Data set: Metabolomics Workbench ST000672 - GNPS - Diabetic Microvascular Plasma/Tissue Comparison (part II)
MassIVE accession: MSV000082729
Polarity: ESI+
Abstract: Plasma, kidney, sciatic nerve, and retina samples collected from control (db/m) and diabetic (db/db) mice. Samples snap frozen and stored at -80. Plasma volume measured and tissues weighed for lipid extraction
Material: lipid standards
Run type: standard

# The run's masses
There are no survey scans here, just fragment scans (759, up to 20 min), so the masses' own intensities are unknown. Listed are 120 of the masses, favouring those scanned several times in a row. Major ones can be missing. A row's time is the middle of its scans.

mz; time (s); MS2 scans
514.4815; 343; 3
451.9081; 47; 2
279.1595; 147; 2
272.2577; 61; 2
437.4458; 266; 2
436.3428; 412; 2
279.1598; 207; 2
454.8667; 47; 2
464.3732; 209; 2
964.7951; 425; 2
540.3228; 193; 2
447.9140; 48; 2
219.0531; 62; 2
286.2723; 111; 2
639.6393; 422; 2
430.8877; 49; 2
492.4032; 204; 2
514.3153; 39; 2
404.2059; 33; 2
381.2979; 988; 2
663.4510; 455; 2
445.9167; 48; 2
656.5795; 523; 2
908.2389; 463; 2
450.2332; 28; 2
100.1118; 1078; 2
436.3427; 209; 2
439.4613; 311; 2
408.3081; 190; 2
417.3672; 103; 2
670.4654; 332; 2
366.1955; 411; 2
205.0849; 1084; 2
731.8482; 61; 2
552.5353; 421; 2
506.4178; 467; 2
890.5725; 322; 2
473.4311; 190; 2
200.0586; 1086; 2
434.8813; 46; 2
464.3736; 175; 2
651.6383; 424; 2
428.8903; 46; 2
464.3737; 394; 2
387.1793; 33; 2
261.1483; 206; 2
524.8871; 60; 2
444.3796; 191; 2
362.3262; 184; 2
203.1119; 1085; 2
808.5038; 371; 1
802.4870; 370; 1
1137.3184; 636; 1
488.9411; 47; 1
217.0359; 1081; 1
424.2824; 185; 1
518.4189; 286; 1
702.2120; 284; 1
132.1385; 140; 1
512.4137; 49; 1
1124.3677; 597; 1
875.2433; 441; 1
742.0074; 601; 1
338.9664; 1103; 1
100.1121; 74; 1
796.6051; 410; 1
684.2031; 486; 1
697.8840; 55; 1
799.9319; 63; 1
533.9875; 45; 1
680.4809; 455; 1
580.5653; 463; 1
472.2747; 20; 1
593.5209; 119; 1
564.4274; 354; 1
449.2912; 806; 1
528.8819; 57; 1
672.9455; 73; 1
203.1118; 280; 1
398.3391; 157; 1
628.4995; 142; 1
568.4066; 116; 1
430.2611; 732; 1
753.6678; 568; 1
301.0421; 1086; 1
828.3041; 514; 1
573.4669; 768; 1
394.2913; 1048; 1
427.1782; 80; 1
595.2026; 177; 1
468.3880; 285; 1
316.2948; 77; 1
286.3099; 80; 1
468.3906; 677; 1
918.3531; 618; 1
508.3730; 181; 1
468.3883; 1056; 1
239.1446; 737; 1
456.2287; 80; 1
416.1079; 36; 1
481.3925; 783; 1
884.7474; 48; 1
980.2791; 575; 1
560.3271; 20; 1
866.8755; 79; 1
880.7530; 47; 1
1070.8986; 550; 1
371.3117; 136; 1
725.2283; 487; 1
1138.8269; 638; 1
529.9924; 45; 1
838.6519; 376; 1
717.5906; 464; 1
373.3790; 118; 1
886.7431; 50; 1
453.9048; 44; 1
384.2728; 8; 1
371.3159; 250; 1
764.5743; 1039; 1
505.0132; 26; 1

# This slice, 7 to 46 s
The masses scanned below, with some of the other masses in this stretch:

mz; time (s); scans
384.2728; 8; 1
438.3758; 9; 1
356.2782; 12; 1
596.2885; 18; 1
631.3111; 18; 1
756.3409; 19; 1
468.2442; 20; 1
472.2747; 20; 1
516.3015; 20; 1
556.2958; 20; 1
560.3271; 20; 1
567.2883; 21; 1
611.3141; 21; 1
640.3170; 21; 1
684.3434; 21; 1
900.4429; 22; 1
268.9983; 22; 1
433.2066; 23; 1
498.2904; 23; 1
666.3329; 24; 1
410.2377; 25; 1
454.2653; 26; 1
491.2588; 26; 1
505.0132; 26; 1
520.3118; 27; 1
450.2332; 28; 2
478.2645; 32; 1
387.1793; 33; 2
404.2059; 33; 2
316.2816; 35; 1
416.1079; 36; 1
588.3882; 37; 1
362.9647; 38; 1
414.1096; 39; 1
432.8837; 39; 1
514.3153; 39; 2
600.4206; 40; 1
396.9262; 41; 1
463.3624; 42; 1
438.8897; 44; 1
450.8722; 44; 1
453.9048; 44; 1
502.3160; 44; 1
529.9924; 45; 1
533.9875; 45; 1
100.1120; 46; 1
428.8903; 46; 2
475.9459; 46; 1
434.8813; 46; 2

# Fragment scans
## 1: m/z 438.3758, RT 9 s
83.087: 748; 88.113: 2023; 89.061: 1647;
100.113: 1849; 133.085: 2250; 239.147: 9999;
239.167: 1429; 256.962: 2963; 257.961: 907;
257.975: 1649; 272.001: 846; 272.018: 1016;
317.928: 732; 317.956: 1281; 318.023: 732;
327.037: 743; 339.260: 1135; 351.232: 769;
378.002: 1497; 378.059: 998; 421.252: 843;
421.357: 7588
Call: Small ions: 100.113 C6H14N+, 89.061 C4H9O2+, 88.113 C5H14N+, 83.087 C6H11+. Possible markers: 89.061 (polyethylene glycol unit). No formula scored well. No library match.

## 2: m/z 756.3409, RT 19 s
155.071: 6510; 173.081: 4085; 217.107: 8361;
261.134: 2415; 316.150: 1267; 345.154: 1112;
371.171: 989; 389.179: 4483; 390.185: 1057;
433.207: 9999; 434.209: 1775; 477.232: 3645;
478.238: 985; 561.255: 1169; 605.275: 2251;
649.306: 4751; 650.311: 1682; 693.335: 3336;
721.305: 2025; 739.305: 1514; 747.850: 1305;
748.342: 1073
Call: Mass differences fit H2O + NH3 to 721.305. Formula candidates: C36H54NO16+, score 0.12. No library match.

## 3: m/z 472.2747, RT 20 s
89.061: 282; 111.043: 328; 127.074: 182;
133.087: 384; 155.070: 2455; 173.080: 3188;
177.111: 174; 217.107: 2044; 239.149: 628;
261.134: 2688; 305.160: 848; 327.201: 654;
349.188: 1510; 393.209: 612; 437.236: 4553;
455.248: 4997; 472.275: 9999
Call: Mass differences fit NH3 to 455.248, H2O + NH3 to 437.236. Small ions: 89.061 C4H9O2+. No formula scored well. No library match.

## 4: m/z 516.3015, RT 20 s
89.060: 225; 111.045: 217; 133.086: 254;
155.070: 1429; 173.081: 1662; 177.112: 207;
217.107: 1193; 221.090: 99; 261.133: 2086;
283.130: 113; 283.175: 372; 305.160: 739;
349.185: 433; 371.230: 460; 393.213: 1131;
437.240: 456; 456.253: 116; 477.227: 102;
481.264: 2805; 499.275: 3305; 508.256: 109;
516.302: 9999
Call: Ion formula probably C22H46NO12+. This ion alone may not settle the call. Confidence 0.87.
Annotated peaks: 89.060: C4H9O2+; 111.045: C6H7O2+; 133.086: C6H13O3+; 155.070: C8H11O3+; 173.081: C8H13O4+; 177.112: C8H17O4+; 217.107: C10H17O5+; 261.133: C12H21O6+; 283.175: C12H27O7+; 371.230: C16H35O9+; 437.240: C20H37O10+; 481.264: C22H41O11+ (loss of H2O + NH3); 499.275: C22H43O12+ (loss of NH3); 516.302: C22H46NO12+ precursor

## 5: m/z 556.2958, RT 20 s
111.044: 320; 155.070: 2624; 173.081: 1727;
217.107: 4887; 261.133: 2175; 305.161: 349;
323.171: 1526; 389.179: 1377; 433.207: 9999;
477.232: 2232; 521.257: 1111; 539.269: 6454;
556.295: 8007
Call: Likely formula C24H42O13 ([M+NH4]+, ion C24H46NO13+). Confidence 0.99. Likely class: Carboxylic acids and derivatives.
Chance of each structure for C24H42O13 [M+NH4]+: O=C(CCCCC(=O)OCCOCCOC(=O)CCCCC(=O)OCCOCCO)OCCOCCO (in silico): 13%; other: 87%
Annotated peaks: 155.070: C8H11O3+; 173.081: C8H13O4+; 217.107: C10H17O5+; 261.133: C12H21O6+; 323.171: C14H27O8+; 477.232: C22H37O11+; 521.257: C24H41O12+ (loss of H2O + NH3); 539.269: C24H43O13+ (loss of NH3); 556.295: C24H46NO13+ precursor

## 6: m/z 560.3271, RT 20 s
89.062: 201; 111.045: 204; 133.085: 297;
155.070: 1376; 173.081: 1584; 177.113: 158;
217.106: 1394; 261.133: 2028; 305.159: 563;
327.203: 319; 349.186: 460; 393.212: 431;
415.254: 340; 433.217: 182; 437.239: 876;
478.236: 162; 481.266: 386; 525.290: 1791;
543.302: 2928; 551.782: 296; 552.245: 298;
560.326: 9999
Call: Mass differences fit NH3 to 543.302, H2O + NH3 to 525.290. No formula scored well. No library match.

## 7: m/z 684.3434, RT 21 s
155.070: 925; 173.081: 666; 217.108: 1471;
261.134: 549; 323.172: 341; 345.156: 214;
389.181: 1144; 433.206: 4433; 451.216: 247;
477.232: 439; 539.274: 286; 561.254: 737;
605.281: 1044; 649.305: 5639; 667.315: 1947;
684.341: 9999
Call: Likely formula C30H50O16 ([M+NH4]+, ion C30H54NO16+). Confidence 0.96. Likely class: Carboxylic acids and derivatives.
Chance of each structure for C30H50O16 [M+NH4]+: O=C(O)CCCCC(=O)OCCOCCOC(=O)CCCCC(=O)OCCOCCOC(=O)CCCCC(=O)OCCOCCO (in silico): 20%; other: 80%
Annotated peaks: 155.070: C8H11O3+; 173.081: C8H13O4+; 217.108: C10H17O5+; 261.134: C12H21O6+; 323.172: C14H27O8+; 389.181: C18H29O9+; 433.206: C20H33O10+; 451.216: C20H35O11+; 477.232: C22H37O11+; 539.274: C24H43O13+; 605.281: C28H45O14+; 649.305: C30H49O15+ (loss of H2O + NH3); 667.315: C30H51O16+ (loss of NH3); 684.341: C30H54NO16+ precursor

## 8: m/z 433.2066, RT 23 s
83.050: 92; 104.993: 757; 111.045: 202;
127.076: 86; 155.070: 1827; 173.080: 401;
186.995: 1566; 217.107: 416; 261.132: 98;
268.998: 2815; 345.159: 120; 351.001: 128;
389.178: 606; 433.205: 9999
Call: Composition C20H33O10+; not identified further. This ion alone may not settle the call.

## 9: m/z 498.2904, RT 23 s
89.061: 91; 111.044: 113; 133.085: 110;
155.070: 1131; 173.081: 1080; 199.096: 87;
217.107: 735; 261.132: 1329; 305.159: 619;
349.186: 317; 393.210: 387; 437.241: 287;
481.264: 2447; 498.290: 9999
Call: Likely formula C22H40O11 ([M+NH4]+, ion C22H44NO11+). Confidence 0.86.
Chance of each structure: O=C1CCCCC(=O)OCCOCCOCCOCCOCCOCCOCCOCCO1 as [M+NH4]+ (in silico): 13%; NCCOCCOCCOCCOCCOCCOCCOCCOC(=O)CCCCC(=O)O as [M+H]+: 3%; other: 84%
Annotated peaks: 111.044: C6H7O2+; 133.085: C6H13O3+; 155.070: C8H11O3+; 173.081: C8H13O4+; 217.107: C10H17O5+; 261.132: C12H21O6+; 305.159: C14H25O7+; 349.186: C16H29O8+; 393.210: C18H33O9+; 437.241: C20H37O10+ (loss of C2H7NO); 481.264: C22H41O11+ (loss of NH3); 498.290: C22H44NO11+ precursor

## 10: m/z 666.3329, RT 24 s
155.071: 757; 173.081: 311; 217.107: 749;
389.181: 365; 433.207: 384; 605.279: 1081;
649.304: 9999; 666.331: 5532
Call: Likely formula C30H48O15 ([M+NH4]+, ion C30H52NO15+). Confidence 0.74. Likely class: Carboxylic acids and derivatives.
Chance of each structure for C30H48O15 [M+NH4]+: O=C1CCCCC(=O)OCCOCCOC(=O)CCCCC(=O)OCCOCCOC(=O)CCCCC(=O)OCCOCCO1 (in silico): 20%; other: 80%
Annotated peaks: 155.071: C8H11O3+; 217.107: C10H17O5+; 605.279: C28H45O14+ (loss of C2H7NO); 649.304: C30H49O15+ (loss of NH3); 666.331: C30H52NO15+ precursor

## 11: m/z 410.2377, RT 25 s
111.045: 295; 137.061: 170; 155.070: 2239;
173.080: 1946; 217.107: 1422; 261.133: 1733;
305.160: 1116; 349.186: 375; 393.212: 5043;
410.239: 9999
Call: Likely formula C18H32O9 ([M+NH4]+, ion C18H36NO9+). Confidence 0.87.
Chance of each structure for C18H32O9 [M+NH4]+: O=C1CCCCC(=O)OCCOCCOCCOCCOCCOCCO1 (in silico): 12%; other: 88%
Annotated peaks: 111.045: C6H7O2+; 155.070: C8H11O3+; 173.080: C8H13O4+; 217.107: C10H17O5+; 261.133: C12H21O6+; 305.160: C14H25O7+; 349.186: C16H29O8+ (loss of C2H7NO); 393.212: C18H33O9+ (loss of NH3); 410.239: C18H36NO9+ precursor

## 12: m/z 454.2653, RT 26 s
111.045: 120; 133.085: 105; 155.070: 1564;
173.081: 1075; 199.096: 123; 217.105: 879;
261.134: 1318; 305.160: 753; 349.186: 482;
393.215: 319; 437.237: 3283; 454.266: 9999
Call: Likely formula C20H36O10 ([M+NH4]+, ion C20H40NO10+). Confidence 0.96. Likely class: Carboxylic acids and derivatives.
Chance of each structure for C20H36O10 [M+NH4]+: O=C1CCCCC(=O)OCCOCCOCCOCCOCCOCCOCCO1 (in silico): 15%; other: 85%
Annotated peaks: 155.070: C8H11O3+; 173.081: C8H13O4+; 261.134: C12H21O6+; 305.160: C14H25O7+; 349.186: C16H29O8+; 393.215: C18H33O9+ (loss of C2H7NO); 437.237: C20H37O10+ (loss of NH3); 454.266: C20H40NO10+ precursor

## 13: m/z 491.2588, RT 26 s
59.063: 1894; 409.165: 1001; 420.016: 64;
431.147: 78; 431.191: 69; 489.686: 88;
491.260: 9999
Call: Composition C22H39N2O10+; not identified further. This ion alone may not settle the call.

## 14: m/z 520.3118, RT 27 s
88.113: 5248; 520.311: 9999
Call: Small ions: 88.113 C5H14N+. Formula candidates: C25H46NO10+, score 0.22. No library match.

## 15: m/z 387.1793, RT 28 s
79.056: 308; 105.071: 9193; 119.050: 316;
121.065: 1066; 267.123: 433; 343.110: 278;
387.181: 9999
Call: Likely formula C22H26O6 ([M+H]+, ion C22H27O6+). Confidence 0.90.
Chance of each structure for C22H26O6 [M+H]+: Cc1ccc(C2OC3COC(c4ccc(C)cc4)OC3C(C(O)CO)O2)cc1: 51%; Cc1ccc(C2OCC(C3OC(c4ccc(C)cc4)OC3C(O)CO)O2)cc1: 5%; Cc1ccc(C2OCC(C(O)C(O)C3COC(c4ccc(C)cc4)O3)O2)cc1: 4%; other: 40%
Annotated peaks: 105.071: C8H9+; 121.065: C8H9O+; 267.123: C14H19O5+; 387.181: C22H27O6+ precursor

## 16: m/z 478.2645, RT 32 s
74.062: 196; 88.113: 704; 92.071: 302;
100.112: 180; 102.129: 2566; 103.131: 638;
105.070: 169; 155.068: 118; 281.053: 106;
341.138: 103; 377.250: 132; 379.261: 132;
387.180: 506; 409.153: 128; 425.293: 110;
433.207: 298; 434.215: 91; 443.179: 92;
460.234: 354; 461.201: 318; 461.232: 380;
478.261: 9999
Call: Mass differences fit C2H7N to 433.207. Small ions: 102.129 C6H16N+, 100.112 C6H14N+, 92.071 C3H10NO2+, 88.113 C5H14N+, 74.062 C3H8NO+. No formula scored well. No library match.

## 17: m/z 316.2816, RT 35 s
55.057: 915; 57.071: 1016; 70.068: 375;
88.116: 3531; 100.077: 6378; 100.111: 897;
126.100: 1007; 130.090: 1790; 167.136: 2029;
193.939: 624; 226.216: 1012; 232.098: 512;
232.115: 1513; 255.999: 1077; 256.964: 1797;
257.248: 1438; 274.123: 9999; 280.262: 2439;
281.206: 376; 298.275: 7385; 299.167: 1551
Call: Ion formula probably C18H38NO3+. This scan alone may not settle the call.

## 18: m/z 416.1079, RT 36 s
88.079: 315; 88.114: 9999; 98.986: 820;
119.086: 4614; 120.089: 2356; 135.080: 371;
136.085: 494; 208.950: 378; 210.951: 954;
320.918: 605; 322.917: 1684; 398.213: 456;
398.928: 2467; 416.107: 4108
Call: Small ions: 119.086 C9H11+, 88.114 C5H14N+. No formula scored well. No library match.

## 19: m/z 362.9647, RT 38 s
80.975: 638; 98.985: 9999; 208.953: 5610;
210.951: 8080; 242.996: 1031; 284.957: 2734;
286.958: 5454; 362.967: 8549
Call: Reads as inorganic or metal-containing ion. Confidence 0.80.

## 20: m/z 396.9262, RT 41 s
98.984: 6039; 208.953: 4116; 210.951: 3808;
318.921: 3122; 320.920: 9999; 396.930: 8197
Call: Reads as inorganic or metal-containing ion. Confidence 0.80.

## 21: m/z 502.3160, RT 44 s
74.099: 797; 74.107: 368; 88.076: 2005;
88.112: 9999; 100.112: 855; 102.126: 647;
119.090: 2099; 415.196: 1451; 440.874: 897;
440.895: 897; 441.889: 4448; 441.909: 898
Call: Small ions: 102.126 C6H16N+, 100.112 C6H14N+, 88.112 C5H14N+, 88.076 C4H10NO+. No formula scored well. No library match.

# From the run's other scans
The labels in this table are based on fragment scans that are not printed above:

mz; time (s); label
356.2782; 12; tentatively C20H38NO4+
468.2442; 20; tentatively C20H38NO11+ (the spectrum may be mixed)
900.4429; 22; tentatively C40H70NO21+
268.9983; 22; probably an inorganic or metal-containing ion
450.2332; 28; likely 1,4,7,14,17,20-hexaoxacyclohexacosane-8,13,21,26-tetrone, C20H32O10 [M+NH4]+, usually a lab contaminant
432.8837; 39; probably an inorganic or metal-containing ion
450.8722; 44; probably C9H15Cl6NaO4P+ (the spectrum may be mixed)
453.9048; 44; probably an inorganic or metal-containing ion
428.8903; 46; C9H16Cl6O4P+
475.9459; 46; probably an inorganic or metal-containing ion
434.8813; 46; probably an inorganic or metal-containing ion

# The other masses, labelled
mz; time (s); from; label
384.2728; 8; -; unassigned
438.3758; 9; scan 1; unassigned
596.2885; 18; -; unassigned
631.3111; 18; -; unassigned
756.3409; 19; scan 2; unassigned
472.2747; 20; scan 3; unassigned
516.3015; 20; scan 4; tentatively C22H46NO12+
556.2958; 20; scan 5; probably C24H42O13 [M+NH4]+
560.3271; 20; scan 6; unassigned
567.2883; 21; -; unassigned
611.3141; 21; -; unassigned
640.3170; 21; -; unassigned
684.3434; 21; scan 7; probably C30H50O16 [M+NH4]+
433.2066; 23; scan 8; probably C20H33O10+
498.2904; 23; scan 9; probably C22H40O11 [M+NH4]+
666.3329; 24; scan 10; probably C30H48O15 [M+NH4]+
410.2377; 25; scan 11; probably C18H32O9 [M+NH4]+
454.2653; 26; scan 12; probably C20H36O10 [M+NH4]+
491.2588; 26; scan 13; probably C22H39N2O10+
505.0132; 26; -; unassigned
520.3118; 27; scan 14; unassigned
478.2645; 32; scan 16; unassigned
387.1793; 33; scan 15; probably C22H26O6 [M+H]+
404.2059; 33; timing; probably [M+NH4]+ of the molecule that gives 387.1793 (C22H26O6)
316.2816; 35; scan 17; tentatively C18H38NO3+
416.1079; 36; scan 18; unassigned
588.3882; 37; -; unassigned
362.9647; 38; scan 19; probably an inorganic or metal-containing ion
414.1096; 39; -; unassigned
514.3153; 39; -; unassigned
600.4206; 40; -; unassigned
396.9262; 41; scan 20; probably an inorganic or metal-containing ion
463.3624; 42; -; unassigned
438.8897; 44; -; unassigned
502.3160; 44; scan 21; unassigned
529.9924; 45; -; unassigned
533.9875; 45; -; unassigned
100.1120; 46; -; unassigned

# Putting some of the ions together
- At 33 s, 2 masses probably come from one molecule, C22H26O6: 387.1793 [M+H]+ and 404.2059 [M+NH4]+.